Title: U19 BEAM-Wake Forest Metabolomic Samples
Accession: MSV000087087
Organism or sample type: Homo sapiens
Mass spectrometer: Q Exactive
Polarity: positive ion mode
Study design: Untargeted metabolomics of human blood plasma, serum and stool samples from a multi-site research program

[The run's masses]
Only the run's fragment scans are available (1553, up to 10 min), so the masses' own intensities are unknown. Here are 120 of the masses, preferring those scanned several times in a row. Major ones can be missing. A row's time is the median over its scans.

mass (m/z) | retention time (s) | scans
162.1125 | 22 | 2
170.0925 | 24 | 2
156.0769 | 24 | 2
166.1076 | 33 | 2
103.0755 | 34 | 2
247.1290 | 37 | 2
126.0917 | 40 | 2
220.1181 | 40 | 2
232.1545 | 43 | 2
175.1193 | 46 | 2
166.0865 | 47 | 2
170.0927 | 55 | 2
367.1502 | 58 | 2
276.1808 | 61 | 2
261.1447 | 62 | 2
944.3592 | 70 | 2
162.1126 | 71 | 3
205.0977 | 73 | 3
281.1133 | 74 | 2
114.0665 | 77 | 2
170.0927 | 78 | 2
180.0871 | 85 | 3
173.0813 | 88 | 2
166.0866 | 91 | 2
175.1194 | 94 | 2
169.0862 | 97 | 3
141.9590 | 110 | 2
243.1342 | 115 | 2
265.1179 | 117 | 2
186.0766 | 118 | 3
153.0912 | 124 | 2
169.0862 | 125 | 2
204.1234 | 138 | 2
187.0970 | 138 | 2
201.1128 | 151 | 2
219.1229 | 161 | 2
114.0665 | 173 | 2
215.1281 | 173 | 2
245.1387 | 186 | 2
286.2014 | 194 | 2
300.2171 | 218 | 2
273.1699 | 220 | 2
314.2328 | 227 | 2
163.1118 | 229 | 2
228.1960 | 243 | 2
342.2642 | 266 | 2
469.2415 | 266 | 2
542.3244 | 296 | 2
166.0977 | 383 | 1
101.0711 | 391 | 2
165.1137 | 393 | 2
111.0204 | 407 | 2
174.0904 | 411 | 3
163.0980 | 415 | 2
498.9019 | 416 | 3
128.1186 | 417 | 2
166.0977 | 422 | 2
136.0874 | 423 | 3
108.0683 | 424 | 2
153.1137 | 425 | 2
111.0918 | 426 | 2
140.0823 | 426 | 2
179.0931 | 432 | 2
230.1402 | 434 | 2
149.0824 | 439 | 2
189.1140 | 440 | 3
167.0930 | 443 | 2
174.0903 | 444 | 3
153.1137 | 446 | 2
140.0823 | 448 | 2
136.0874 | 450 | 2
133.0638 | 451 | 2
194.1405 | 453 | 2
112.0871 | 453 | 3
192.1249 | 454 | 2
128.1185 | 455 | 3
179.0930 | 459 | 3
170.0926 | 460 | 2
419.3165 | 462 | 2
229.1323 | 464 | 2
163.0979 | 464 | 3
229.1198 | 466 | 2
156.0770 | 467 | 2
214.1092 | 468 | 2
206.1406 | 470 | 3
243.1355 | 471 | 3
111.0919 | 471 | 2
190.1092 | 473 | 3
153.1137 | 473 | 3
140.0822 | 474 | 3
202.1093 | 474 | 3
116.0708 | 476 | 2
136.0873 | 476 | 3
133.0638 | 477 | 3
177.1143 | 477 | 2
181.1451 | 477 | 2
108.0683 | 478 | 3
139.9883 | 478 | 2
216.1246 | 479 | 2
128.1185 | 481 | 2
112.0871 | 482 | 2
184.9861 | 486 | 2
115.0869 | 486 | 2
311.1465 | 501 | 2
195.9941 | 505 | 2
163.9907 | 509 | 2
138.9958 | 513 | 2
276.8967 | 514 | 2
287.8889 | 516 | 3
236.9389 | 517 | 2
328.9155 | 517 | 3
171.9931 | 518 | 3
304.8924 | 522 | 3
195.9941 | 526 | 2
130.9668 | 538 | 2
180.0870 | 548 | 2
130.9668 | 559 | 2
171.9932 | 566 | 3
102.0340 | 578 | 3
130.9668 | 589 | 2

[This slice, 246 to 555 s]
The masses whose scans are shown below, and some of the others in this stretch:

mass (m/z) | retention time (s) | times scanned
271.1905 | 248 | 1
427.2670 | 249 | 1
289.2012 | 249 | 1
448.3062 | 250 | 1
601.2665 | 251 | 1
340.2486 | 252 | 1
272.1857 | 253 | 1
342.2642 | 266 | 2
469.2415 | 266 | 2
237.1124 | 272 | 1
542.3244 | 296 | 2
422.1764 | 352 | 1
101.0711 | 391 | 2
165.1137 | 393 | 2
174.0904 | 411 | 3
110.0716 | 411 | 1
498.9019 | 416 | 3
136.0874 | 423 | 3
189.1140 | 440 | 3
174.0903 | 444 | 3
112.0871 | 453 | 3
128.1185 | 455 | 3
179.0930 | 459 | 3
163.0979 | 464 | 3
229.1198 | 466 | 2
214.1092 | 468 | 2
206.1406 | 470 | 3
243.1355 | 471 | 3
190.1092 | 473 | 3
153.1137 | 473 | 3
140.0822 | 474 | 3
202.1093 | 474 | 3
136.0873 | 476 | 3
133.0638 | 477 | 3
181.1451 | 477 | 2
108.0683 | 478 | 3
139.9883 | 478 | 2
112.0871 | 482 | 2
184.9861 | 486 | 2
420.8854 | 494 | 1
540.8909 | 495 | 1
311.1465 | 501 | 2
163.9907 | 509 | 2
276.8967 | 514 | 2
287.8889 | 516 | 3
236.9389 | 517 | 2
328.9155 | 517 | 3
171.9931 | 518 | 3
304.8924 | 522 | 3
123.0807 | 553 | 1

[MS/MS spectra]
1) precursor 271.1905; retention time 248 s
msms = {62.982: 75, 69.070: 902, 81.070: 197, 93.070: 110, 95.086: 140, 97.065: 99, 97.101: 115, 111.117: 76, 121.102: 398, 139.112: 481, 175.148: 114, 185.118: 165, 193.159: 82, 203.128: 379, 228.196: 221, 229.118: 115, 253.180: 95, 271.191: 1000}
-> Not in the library, but it fragments like 10-Methoxy-10-oxodecanoic acid (COC(=O)CCCCCCCCC(=O)O) offset by +54.0470 = +C4H6. That gives C15H26O4 ([M+H]+). The link is tentative.
Assigned peaks:
  69.070 C5H9+
  81.070 C6H9+
  93.070 C7H9+
  95.086 C7H11+
  97.065 C6H9O+
  97.101 C7H13+
  111.117 C8H15+
  121.102 C9H13+
  139.112 C9H15O+
  175.148 C13H19+
  185.118 C10H17O3+ loss of C5H10O
  193.159 C13H21O+ loss of C2H6O3
  203.128 C10H19O4+ loss of C5H8
  271.191 C15H27O4+ precursor

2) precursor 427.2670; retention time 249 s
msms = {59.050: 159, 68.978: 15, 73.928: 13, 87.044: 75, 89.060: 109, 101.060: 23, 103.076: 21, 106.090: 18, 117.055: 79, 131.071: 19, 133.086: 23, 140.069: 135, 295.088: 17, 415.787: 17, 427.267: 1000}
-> Ion C21H40NaO7+, likely [M+Na]+ of C21H40O7; structure open. Likely class: Fatty Acyls. Another ion of the same compound would help confirm this.
Assigned peaks:
  59.050 C3H7O+
  87.044 C4H7O2+
  89.060 C4H9O2+
  101.060 C5H9O2+
  103.076 C5H11O2+
  117.055 C5H9O3+
  131.071 C6H11O3+
  133.086 C6H13O3+
  427.267 C21H40NaO7+ precursor

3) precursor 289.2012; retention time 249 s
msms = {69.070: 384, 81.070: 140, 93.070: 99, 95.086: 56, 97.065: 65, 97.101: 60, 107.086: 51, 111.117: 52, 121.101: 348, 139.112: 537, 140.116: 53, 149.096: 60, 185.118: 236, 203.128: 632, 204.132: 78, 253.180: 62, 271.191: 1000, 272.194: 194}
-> Tentatively neopentyl glycol sebacate, CC(C)(CO)COC(=O)CCCCCCCCC(=O)O (C15H28O5, [M+H]+).
Assigned peaks:
  69.070 C5H9+
  81.070 C6H9+
  93.070 C7H9+
  95.086 C7H11+
  97.065 C6H9O+
  97.101 C7H13+
  107.086 C8H11+
  111.117 C8H15+
  121.101 C9H13+
  139.112 C9H15O+
  149.096 C10H13O+
  185.118 C10H17O3+
  203.128 C10H19O4+ loss of C5H10O
  253.180 C15H25O3+ loss of 2 H2O
  271.191 C15H27O4+ loss of H2O
Ranked candidates for C15H28O5 [M+H]+:
  0.51 neopentyl glycol sebacate, CC(C)(CO)COC(=O)CCCCCCCCC(=O)O
  0.04 10-(5-hydroxypentoxy)-10-oxodecanoic acid, O=C(O)CCCCCCCCC(=O)OCCCCCO
  0.04 10-(4-hydroxypentoxy)-10-oxodecanoic acid, CC(O)CCCOC(=O)CCCCCCCCC(=O)O
  0.41 not listed

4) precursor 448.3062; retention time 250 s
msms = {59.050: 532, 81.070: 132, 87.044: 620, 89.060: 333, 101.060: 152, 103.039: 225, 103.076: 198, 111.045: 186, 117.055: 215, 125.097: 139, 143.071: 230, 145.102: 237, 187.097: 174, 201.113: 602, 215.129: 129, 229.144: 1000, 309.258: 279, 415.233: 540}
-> The ion is C26H42NO5+.
Assigned peaks:
  59.050 C3H7O+
  81.070 C6H9+
  87.044 C4H7O2+
  101.060 C5H9O2+
  103.039 C4H7O3+
  103.076 C5H11O2+
  111.045 C6H7O2+
  117.055 C5H9O3+
  125.097 C8H13O+
  143.071 C7H11O3+
  145.102 C11H13+
  187.097 C9H15O4+
  201.113 C10H17O4+
  215.129 C11H19O4+
  229.144 C12H21O4+
  309.258 C23H33+

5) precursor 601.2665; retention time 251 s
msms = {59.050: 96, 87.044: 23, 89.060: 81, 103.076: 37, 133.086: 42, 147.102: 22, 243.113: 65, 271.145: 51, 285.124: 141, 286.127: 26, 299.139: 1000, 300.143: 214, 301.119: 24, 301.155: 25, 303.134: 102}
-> The ion is C33H37N4O7+. Likely class: Tetrapyrroles and derivatives.
Assigned peaks:
  59.050 C3H7O+
  243.113 C14H15N2O2+
  271.145 C16H19N2O2+
  285.124 C16H17N2O3+
  299.139 C17H19N2O3+
  303.134 C16H19N2O4+

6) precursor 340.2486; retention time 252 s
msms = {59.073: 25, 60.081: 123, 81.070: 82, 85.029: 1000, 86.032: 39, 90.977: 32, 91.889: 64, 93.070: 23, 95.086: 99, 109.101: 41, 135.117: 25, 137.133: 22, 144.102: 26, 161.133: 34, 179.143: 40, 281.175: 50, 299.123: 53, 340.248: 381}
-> Lipid: CAR 12:2 (C19H33NO4, [M+H]+). Double-bond position and branching are not determined.
Assigned peaks:
  60.081 C3H10N+
  81.070 C6H9+
  85.029 C4H5O2+
  95.086 C7H11+
  109.101 C8H13+
  281.175 C16H25O4+ loss of C3H9N
  340.248 C19H34NO4+ precursor

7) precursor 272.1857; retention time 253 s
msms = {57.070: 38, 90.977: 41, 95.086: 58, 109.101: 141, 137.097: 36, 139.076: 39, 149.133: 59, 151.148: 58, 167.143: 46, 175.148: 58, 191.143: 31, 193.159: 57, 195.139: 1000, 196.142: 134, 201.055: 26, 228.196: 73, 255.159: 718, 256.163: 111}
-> The ion is C14H26NO4+.
Assigned peaks:
  95.086 C7H11+
  109.101 C8H13+
  149.133 C11H17+
  151.148 C11H19+
  167.143 C11H19O+
  175.148 C13H19+
  193.159 C13H21O+ loss of CH5NO3
  195.139 C12H19O2+ loss of C2H7NO2
  228.196 C13H26NO2+ loss of CO2
  255.159 C14H23O4+ loss of NH3

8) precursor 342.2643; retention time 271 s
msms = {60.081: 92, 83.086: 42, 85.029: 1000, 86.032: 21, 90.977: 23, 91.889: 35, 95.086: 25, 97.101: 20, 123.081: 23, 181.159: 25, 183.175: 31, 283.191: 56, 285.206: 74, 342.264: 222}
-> Level 3: CAR 12:1 | C19H35NO4 | [M+H]+.
Assigned peaks:
  60.081 C3H10N+
  83.086 C6H11+
  85.029 C4H5O2+
  283.191 C16H27O4+ loss of C3H9N
  285.206 C16H29O4+ loss of C3H7N
  342.264 C19H36NO4+ precursor

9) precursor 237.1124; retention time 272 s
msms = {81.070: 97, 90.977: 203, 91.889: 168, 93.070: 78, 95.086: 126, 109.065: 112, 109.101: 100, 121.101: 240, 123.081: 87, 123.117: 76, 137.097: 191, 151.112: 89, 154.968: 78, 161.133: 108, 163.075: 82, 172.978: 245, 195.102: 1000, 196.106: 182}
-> Tentative composition C13H17O4+.
Assigned peaks:
  81.070 C6H9+
  93.070 C7H9+
  95.086 C7H11+
  109.065 C7H9O+
  109.101 C8H13+
  121.101 C9H13+
  123.081 C8H11O+
  123.117 C9H15+
  137.097 C9H13O+
  151.112 C10H15O+ loss of C3H2O3
  163.075 C10H11O2+ loss of C3H6O2
  195.102 C11H15O3+ loss of C2H2O

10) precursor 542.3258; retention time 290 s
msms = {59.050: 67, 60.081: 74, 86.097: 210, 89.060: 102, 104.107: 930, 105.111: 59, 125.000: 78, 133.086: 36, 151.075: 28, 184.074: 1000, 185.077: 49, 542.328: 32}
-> Fragments are those of a lysophosphatidylcholine. Mass fits LPC 20:5, C28H48NO7P, as [M+H]+. Double-bond position and branching are not determined.
Assigned peaks:
  59.050 C3H7O+
  60.081 C3H10N+
  86.097 C5H12N+
  104.107 C5H14NO+
  125.000 C2H6O4P+
  184.074 C5H15NO4P+
  542.328 C28H49NO7P+ precursor

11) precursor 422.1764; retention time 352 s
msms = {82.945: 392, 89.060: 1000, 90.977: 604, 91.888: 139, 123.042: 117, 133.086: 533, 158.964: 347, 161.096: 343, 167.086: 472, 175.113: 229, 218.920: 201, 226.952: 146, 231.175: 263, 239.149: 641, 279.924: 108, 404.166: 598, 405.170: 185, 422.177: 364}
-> Precursor loses H2O to 404.166. Fragments with one fitting formula: 133.086 C6H13O3+, 89.060 C4H9O2+.

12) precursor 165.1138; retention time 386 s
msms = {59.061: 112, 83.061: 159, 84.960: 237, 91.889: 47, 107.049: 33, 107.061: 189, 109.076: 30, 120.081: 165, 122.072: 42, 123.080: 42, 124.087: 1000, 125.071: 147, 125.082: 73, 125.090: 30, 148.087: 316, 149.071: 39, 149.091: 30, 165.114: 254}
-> The ion is C8H13N4+.
Assigned peaks:
  59.061 C2H7N2+
  83.061 C4H7N2+ loss of C4H6N2
  107.061 C6H7N2+ loss of C2H6N2
  122.072 C6H8N3+ loss of C2H5N
  124.087 C6H10N3+ loss of C2H3N
  125.082 C5H9N4+ loss of C3H4
  148.087 C8H10N3+ loss of NH3
  165.114 C8H13N4+ precursor

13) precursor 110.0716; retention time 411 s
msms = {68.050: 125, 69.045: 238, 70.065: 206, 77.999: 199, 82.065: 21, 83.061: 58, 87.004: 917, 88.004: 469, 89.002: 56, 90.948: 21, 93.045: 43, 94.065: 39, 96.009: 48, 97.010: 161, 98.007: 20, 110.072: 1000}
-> The ion is C5H8N3+. A better scan would help confirm this.

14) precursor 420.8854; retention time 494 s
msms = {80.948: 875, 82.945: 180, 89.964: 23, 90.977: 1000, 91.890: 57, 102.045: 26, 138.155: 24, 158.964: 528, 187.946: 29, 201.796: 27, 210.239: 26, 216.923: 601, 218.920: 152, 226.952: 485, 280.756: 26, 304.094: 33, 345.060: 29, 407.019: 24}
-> Likely inorganic or metal-containing ion.

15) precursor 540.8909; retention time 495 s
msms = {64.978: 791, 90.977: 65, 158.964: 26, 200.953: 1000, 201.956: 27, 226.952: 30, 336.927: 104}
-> Likely inorganic or metal-containing ion.

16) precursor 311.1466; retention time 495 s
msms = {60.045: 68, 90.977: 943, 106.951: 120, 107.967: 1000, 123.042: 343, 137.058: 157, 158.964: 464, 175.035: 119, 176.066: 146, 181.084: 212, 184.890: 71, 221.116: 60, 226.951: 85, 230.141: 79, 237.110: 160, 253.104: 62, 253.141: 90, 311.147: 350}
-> Tentative composition C14H24NaO6+. The call may need more than this one scan. Some main peaks are unassigned, so the spectrum may be mixed.

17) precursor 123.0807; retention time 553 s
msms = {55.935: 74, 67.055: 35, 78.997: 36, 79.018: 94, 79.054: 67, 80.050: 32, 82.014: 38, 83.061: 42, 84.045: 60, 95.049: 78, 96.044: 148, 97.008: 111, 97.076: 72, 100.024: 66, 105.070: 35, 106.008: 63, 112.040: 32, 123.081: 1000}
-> Ion C8H11O+, likely [M+H]+ of C8H10O; structure open.

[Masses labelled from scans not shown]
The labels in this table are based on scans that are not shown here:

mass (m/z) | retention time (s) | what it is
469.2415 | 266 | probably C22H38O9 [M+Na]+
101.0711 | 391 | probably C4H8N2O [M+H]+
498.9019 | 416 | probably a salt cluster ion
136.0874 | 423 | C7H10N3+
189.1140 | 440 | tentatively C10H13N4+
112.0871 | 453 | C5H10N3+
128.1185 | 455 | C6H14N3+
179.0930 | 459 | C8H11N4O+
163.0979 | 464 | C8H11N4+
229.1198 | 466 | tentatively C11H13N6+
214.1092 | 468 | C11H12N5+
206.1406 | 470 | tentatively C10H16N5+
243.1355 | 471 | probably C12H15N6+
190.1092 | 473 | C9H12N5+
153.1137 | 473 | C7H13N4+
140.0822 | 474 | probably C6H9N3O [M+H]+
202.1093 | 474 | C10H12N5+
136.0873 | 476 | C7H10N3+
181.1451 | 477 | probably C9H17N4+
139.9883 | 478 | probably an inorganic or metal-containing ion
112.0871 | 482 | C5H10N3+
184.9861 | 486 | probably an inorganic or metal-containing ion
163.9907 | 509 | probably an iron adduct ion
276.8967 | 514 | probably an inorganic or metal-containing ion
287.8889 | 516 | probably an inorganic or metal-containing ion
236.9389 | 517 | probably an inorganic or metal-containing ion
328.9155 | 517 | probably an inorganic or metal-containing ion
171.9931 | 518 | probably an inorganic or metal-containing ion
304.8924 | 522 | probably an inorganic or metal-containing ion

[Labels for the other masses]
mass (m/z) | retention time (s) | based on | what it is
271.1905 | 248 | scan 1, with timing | probably [M+H-H2O]+ of the molecule that gives 289.2012 (tentatively neopentyl glycol sebacate), usually a lab contaminant
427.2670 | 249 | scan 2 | probably C21H40O7 [M+Na]+
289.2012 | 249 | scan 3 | tentatively neopentyl glycol sebacate, C15H28O5 [M+H]+, usually a lab contaminant
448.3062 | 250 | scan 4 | C26H42NO5+
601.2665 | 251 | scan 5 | C33H37N4O7+
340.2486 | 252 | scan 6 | CAR 12:2, C19H33NO4 [M+H]+
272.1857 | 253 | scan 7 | C14H26NO4+
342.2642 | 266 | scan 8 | CAR 12:1, C19H35NO4 [M+H]+
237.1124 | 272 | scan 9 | tentatively C13H17O4+
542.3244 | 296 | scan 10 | LPC 20:5, C28H48NO7P [M+H]+
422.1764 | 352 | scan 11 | unlabelled
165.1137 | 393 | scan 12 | C8H13N4+
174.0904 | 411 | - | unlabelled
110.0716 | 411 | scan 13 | probably C5H8N3+
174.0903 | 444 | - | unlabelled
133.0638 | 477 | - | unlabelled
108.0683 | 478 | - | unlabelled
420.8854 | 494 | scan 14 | probably an inorganic or metal-containing ion
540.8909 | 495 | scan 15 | probably an inorganic or metal-containing ion
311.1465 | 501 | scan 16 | tentatively C14H24NaO6+ (the spectrum may be mixed)
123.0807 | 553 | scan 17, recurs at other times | probably C8H10O [M+H]+ (perhaps background, or a peak's tail)

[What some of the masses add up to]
- At 249 s, 2 masses probably come from one molecule, tentatively neopentyl glycol sebacate (C15H28O5), usually a lab contaminant: 289.2012 [M+H]+ and 271.1905 [M+H-H2O]+.